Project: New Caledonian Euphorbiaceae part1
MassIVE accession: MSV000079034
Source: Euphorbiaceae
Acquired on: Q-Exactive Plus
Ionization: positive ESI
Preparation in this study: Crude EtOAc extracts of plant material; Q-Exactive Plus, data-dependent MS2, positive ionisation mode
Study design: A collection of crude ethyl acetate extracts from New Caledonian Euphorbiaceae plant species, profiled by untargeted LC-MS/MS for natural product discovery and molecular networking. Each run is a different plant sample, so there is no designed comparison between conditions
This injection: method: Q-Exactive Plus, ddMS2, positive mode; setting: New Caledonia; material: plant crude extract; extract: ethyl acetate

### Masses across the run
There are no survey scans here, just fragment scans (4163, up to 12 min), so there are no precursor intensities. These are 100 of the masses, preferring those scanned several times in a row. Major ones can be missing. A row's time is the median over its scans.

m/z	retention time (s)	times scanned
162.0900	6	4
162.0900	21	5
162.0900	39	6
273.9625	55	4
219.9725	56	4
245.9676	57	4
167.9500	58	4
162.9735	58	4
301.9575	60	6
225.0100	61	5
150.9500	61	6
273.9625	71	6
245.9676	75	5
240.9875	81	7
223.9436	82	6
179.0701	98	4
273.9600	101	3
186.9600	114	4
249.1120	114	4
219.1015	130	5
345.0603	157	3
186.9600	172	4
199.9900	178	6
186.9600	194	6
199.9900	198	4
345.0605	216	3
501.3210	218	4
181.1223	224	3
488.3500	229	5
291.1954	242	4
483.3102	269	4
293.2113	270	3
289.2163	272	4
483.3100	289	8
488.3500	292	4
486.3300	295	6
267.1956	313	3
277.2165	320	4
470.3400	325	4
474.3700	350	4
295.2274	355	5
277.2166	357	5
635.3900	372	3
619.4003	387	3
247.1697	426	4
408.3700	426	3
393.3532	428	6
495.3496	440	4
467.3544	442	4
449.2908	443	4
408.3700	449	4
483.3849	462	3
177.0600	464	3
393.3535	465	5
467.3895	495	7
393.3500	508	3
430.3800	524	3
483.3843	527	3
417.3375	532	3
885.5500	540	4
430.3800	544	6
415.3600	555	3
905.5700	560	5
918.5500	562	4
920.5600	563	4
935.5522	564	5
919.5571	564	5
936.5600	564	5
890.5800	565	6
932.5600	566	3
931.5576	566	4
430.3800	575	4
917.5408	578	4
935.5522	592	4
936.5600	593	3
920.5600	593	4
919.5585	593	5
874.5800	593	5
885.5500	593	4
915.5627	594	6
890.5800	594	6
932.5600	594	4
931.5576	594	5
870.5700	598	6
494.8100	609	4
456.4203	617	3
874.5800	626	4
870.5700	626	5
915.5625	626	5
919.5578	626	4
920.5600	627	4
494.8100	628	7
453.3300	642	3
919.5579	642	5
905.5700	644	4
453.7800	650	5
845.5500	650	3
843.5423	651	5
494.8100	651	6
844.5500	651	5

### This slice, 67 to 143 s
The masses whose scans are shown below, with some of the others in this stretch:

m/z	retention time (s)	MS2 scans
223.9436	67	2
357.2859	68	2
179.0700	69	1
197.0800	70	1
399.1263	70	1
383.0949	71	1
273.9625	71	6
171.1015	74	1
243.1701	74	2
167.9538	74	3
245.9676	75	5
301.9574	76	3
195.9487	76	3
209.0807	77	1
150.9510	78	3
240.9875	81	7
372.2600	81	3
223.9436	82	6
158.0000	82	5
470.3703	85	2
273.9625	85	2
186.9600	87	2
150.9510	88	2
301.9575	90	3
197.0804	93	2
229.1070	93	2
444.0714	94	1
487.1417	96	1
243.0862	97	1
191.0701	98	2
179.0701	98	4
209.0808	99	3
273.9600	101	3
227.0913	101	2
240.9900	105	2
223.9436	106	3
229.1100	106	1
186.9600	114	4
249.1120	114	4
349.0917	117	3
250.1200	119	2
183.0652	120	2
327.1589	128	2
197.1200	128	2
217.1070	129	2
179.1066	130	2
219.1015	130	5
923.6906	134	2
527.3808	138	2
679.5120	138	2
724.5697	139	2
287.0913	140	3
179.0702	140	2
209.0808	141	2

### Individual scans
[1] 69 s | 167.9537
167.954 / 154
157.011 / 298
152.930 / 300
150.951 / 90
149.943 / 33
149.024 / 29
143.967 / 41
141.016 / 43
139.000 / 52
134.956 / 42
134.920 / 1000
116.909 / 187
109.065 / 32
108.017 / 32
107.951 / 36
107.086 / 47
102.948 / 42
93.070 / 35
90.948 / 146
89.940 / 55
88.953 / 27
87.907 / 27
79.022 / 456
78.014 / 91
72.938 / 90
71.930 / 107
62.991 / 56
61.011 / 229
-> Reads as iron adduct ion (FeC2H8O3S+). Estimated probability 0.97.

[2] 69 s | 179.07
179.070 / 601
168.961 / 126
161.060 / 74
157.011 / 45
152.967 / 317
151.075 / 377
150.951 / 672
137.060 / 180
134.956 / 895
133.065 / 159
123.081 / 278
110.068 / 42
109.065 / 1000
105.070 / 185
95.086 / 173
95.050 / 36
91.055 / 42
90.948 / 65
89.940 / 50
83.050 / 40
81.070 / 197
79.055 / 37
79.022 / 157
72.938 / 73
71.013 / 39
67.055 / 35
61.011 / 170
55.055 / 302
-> Small ions: 109.065 C7H9O+, 105.070 C8H9+, 95.086 C7H11+, 81.070 C6H9+, 55.055 C4H7+. Formula: undetermined. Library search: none.

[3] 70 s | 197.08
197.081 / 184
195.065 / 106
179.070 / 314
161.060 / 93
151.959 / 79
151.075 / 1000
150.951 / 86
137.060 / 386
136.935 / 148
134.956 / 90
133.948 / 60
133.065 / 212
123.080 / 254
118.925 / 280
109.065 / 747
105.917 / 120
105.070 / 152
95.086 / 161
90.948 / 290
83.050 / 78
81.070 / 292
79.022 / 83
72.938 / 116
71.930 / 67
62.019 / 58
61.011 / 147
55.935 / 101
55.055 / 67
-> Small ions: 109.065 C7H9O+, 105.070 C8H9+, 95.086 C7H11+, 83.050 C5H7O+, 81.070 C6H9+, 55.055 C4H7+. Formula: undetermined. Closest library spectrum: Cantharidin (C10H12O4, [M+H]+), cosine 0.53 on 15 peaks; too weak to name it.

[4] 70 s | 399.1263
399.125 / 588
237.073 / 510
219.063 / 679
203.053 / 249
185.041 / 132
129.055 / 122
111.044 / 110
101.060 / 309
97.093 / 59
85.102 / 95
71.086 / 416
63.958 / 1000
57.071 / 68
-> Small ions: 129.055 C6H9O3+, 101.060 C5H9O2+, 85.102 C6H13+, 71.086 C5H11+, 57.071 C4H9+. Formula: undetermined. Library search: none.

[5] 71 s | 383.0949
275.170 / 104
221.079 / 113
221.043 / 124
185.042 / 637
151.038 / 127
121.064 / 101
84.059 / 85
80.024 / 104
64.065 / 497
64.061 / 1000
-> Small ions: 80.024 C3H2N3+. Formula: undetermined. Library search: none.

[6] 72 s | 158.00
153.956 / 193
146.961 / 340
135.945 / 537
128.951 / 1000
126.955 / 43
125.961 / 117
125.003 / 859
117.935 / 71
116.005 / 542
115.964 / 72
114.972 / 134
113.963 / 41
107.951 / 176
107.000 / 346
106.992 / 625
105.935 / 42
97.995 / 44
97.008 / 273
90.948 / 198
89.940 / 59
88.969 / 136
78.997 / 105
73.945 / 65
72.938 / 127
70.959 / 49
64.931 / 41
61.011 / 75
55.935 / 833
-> Reads as inorganic or metal-containing ion. Estimated probability 0.80.

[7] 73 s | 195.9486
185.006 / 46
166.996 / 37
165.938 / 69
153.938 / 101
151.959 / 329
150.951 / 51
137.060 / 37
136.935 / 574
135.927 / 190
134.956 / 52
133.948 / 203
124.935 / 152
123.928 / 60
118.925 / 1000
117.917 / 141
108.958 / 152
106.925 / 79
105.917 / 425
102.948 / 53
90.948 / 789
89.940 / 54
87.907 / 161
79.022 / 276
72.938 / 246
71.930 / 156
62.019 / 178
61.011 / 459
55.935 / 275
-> Reads as inorganic or metal-containing ion. Estimated probability 0.80.

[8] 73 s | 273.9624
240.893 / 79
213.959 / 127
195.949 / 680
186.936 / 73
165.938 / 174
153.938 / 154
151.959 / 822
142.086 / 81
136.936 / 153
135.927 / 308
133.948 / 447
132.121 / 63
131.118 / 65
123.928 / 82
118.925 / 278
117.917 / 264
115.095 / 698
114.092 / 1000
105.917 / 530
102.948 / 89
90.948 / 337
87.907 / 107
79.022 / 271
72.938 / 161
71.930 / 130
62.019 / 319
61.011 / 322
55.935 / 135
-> Reads as inorganic or metal-containing ion. Estimated probability 0.80.

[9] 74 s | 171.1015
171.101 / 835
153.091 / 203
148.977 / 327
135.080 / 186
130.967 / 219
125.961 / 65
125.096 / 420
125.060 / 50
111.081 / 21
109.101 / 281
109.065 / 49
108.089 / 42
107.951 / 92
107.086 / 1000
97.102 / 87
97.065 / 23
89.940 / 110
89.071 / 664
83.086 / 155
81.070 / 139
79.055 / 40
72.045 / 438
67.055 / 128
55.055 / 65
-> Small ions: 109.101 C8H13+, 107.086 C8H11+, 97.102 C7H13+, 83.086 C6H11+, 81.070 C6H9+, 67.055 C5H7+, 55.055 C4H7+. Formula: undetermined. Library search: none.

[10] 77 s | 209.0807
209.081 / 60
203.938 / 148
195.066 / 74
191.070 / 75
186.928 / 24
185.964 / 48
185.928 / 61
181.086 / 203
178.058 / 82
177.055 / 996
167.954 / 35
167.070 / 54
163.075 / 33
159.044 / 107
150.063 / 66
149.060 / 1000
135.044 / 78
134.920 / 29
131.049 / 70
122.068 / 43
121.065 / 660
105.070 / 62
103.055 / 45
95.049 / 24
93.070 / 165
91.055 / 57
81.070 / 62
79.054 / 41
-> Neutral formula C11H14O5 ([M+H-H2O]+); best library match Genipin, SMILES COC(=O)C1=COC(O)C2C(CO)=CCC12.
Assigned peaks: 79.054: C6H7+; 81.070: C6H9+; 91.055: C7H7+; 93.070: C7H9+; 95.049: C6H7O+; 103.055: C8H7+; 105.070: C8H9+; 121.065: C8H9O+ (loss of C3H4O3); 131.049: C9H7O+ (loss of C2H6O3); 135.044: C8H7O2+ (loss of C3H6O2); 149.060: C9H9O2+ (loss of C2H4O2); 159.044: C10H7O2+; 163.075: C10H11O2+ (loss of CH2O2); 167.070: C9H11O3+ (loss of C2H2O); 177.055: C10H9O3+ (loss of CH4O); 181.086: C10H13O3+ (loss of CO); 191.070: C11H11O3+ (loss of H2O); 195.066: C10H11O4+ (loss of CH2); 209.081: C11H13O4+ (precursor)

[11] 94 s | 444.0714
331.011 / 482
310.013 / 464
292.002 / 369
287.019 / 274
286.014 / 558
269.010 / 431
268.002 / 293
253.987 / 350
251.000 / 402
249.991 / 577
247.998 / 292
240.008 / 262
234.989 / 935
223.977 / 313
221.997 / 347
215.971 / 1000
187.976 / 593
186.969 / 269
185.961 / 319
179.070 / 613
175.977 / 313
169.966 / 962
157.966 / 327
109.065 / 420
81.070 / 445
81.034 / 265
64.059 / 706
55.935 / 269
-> Small ions: 109.065 C7H9O+, 81.070 C6H9+, 81.034 C5H5O+. Formula: undetermined. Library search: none.

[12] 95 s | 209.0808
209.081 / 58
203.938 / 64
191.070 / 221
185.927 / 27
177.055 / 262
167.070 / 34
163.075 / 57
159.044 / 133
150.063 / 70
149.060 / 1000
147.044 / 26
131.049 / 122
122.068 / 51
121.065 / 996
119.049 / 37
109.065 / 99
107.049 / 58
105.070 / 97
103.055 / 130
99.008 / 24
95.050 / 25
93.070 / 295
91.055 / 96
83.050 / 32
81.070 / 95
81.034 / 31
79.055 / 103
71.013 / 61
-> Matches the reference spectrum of Genipin. Formula C11H14O5, ion [M+H-H2O]+, structure COC(=O)C1=COC(O)C2C(CO)=CCC12.
Assigned peaks: 71.013: C3H3O2+; 79.055: C6H7+; 81.034: C5H5O+; 81.070: C6H9+; 83.050: C5H7O+; 91.055: C7H7+; 93.070: C7H9+; 95.050: C6H7O+; 99.008: C4H3O3+; 103.055: C8H7+; 105.070: C8H9+; 107.049: C7H7O+; 109.065: C7H9O+; 119.049: C8H7O+ (loss of C3H6O3); 121.065: C8H9O+ (loss of C3H4O3); 131.049: C9H7O+ (loss of C2H6O3); 147.044: C9H7O2+ (loss of C2H6O2); 149.060: C9H9O2+ (loss of C2H4O2); 159.044: C10H7O2+; 163.075: C10H11O2+ (loss of CH2O2); 167.070: C9H11O3+ (loss of C2H2O); 177.055: C10H9O3+ (loss of CH4O); 191.070: C11H11O3+ (loss of H2O); 209.081: C11H13O4+ (precursor)

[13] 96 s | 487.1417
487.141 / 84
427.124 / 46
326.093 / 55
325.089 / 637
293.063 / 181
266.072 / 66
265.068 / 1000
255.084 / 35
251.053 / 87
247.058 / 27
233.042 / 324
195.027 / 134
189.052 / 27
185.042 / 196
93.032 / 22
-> Formula: undetermined. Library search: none.

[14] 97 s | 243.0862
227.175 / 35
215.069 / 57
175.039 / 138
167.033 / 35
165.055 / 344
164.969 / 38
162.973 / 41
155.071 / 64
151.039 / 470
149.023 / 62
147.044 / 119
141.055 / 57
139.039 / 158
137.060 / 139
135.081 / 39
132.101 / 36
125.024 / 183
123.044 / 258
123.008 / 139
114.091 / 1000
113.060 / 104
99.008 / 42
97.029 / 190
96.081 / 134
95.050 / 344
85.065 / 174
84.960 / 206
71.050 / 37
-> Small ions: 155.071 C8H11O3+, 139.039 C7H7O3+, 125.024 C6H5O3+, 123.044 C7H7O2+, 113.060 C6H9O2+, 97.029 C5H5O2+, 96.081 C6H10N+, 95.050 C6H7O+, 85.065 C5H9O+. Formula: undetermined. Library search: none.

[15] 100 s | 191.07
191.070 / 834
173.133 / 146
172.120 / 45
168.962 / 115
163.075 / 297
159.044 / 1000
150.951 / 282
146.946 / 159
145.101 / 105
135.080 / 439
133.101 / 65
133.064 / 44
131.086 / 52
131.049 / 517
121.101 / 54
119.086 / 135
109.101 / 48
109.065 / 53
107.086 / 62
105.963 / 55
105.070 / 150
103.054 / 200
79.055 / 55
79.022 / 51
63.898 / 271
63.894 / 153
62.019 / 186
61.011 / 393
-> Small ions: 131.086 C10H11+, 119.086 C9H11+, 107.086 C8H11+, 105.070 C8H9+, 103.054 C8H7+, 79.055 C6H7+. Formula: undetermined. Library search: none.

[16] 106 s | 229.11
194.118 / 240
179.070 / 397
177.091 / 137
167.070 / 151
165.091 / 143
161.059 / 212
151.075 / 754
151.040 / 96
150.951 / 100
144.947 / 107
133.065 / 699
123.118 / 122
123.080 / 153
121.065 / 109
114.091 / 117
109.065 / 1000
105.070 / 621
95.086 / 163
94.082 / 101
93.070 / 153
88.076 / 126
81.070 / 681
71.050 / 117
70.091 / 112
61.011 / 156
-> Small ions: 109.065 C7H9O+, 105.070 C8H9+, 95.086 C7H11+, 93.070 C7H9+, 88.076 C4H10NO+, 81.070 C6H9+, 71.050 C4H7O+. Formula: undetermined. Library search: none.

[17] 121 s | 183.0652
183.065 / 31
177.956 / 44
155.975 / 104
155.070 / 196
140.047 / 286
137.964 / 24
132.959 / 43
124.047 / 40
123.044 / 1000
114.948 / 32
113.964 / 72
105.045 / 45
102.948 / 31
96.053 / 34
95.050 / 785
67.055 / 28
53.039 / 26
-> [M+H]+ of Syringaldehyde (C9H10O4); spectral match. C(=O)c1cc(OC)c(O)c(OC)c1.
Assigned peaks: 53.039: C4H5+; 67.055: C5H7+; 95.050: C6H7O+ (loss of C3H4O3); 123.044: C7H7O2+ (loss of C2H4O2); 140.047: C7H8O3+•; 155.070: C8H11O3+ (loss of CO); 183.065: C9H11O4+ (precursor)

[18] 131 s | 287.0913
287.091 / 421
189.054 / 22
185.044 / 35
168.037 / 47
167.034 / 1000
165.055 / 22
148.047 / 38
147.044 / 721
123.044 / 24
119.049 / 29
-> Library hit: Sakuranetin; C16H14O5; [M+H]+; COc1cc(O)c2c(c1)OC(c1ccc(O)cc1)CC2=O.
Assigned peaks: 119.049: C8H7O+; 123.044: C7H7O2+; 147.044: C9H7O2+; 165.055: C9H9O3+; 167.034: C8H7O4+; 287.091: C16H15O5+ (precursor)

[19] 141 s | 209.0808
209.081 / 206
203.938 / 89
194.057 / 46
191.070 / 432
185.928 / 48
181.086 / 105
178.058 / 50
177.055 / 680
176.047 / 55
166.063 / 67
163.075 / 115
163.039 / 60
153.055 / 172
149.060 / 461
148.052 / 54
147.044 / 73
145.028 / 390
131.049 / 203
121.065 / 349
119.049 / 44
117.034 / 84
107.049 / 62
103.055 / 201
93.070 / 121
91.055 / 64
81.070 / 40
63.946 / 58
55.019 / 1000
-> Level 2: Sinapaldehyde | C11H12O4 | [M+H]+ | COc1cc(C=CC=O)cc(OC)c1O.
Assigned peaks: 55.019: C3H3O+; 91.055: C7H7+ benzyl/tropylium; 93.070: C7H9+; 103.055: C8H7+; 107.049: C7H7O+; 117.034: C8H5O+ (loss of C3H8O3); 119.049: C8H7O+ (loss of C3H6O3); 121.065: C8H9O+ (loss of C3H4O3); 131.049: C9H7O+ (loss of C2H6O3); 145.028: C9H5O2+; 147.044: C9H7O2+ coumaroyl acylium; 149.060: C9H9O2+ (loss of C2H4O2); 153.055: C8H9O3+ from *c1cc(OC)c(O)c(OC)c1; 177.055: C10H9O3+ feruloyl acylium; 191.070: C11H11O3+ (loss of H2O); 209.081: C11H13O4+ (precursor)

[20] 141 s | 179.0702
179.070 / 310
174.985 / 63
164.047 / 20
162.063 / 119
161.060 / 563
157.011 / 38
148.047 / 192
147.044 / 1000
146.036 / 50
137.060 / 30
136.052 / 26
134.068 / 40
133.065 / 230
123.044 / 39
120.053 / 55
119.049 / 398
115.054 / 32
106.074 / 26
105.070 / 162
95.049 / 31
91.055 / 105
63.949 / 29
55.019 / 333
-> Putatively Coniferyl aldehyde (C10H10O3, [M+H]+): COc1cc(C=CC=O)ccc1O.
Assigned peaks: 55.019: C3H3O+; 91.055: C7H7+ benzyl/tropylium; 95.049: C6H7O+ (loss of C4H4O2); 105.070: C8H9+ (loss of C2H2O3); 115.054: C9H7+ (loss of CH2O2 + H2O); 119.049: C8H7O+ (loss of C2H4O2); 123.044: C7H7O2+ from *c1ccc(O)c(OC)c1; 133.065: C9H9O+ (loss of CH2O2); 137.060: C8H9O2+ (loss of C2H2O); 147.044: C9H7O2+ coumaroyl acylium; 161.060: C10H9O2+ (loss of H2O); 179.070: C10H11O3+ (precursor)

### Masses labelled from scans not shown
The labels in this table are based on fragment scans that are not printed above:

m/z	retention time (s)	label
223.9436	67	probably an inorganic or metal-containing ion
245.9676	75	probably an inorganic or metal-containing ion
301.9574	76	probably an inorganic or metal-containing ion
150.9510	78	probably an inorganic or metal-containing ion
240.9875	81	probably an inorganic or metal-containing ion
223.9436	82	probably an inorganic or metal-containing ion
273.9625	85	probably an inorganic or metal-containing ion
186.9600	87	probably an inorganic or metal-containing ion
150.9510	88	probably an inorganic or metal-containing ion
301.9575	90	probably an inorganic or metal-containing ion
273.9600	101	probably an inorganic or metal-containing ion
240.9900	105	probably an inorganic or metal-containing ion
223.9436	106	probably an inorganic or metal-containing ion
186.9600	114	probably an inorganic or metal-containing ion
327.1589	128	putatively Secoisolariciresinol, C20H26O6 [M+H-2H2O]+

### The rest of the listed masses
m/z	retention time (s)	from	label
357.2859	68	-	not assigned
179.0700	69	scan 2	not assigned
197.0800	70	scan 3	not assigned
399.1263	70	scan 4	not assigned
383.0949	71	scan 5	not assigned
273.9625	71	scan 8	probably an inorganic or metal-containing ion
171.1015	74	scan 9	not assigned
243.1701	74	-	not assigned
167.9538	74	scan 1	probably an iron adduct ion
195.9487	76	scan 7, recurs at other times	probably an inorganic or metal-containing ion (perhaps background, or a peak's tail)
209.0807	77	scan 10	putatively Genipin, C11H14O5 [M+H-H2O]+
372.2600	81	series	likely a PEG-type polymer or detergent, one of a series with steps of C2H4O
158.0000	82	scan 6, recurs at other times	probably an inorganic or metal-containing ion (perhaps background, or a peak's tail)
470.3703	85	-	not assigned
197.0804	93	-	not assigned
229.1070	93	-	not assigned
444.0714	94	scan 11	not assigned
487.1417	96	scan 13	not assigned
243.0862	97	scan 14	not assigned
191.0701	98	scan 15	not assigned
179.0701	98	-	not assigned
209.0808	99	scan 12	putatively Genipin, C11H14O5 [M+H-H2O]+
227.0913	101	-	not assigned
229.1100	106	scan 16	not assigned
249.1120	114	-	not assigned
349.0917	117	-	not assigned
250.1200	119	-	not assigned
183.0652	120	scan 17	putatively Syringaldehyde, C9H10O4 [M+H]+
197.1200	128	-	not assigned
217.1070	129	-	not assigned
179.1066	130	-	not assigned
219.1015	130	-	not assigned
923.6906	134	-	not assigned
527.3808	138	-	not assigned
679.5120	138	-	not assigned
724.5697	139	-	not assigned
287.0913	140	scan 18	putatively Sakuranetin, C16H14O5 [M+H]+
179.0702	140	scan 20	putatively Coniferyl aldehyde, C10H10O3 [M+H]+
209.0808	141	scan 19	putatively Sinapaldehyde, C11H12O4 [M+H]+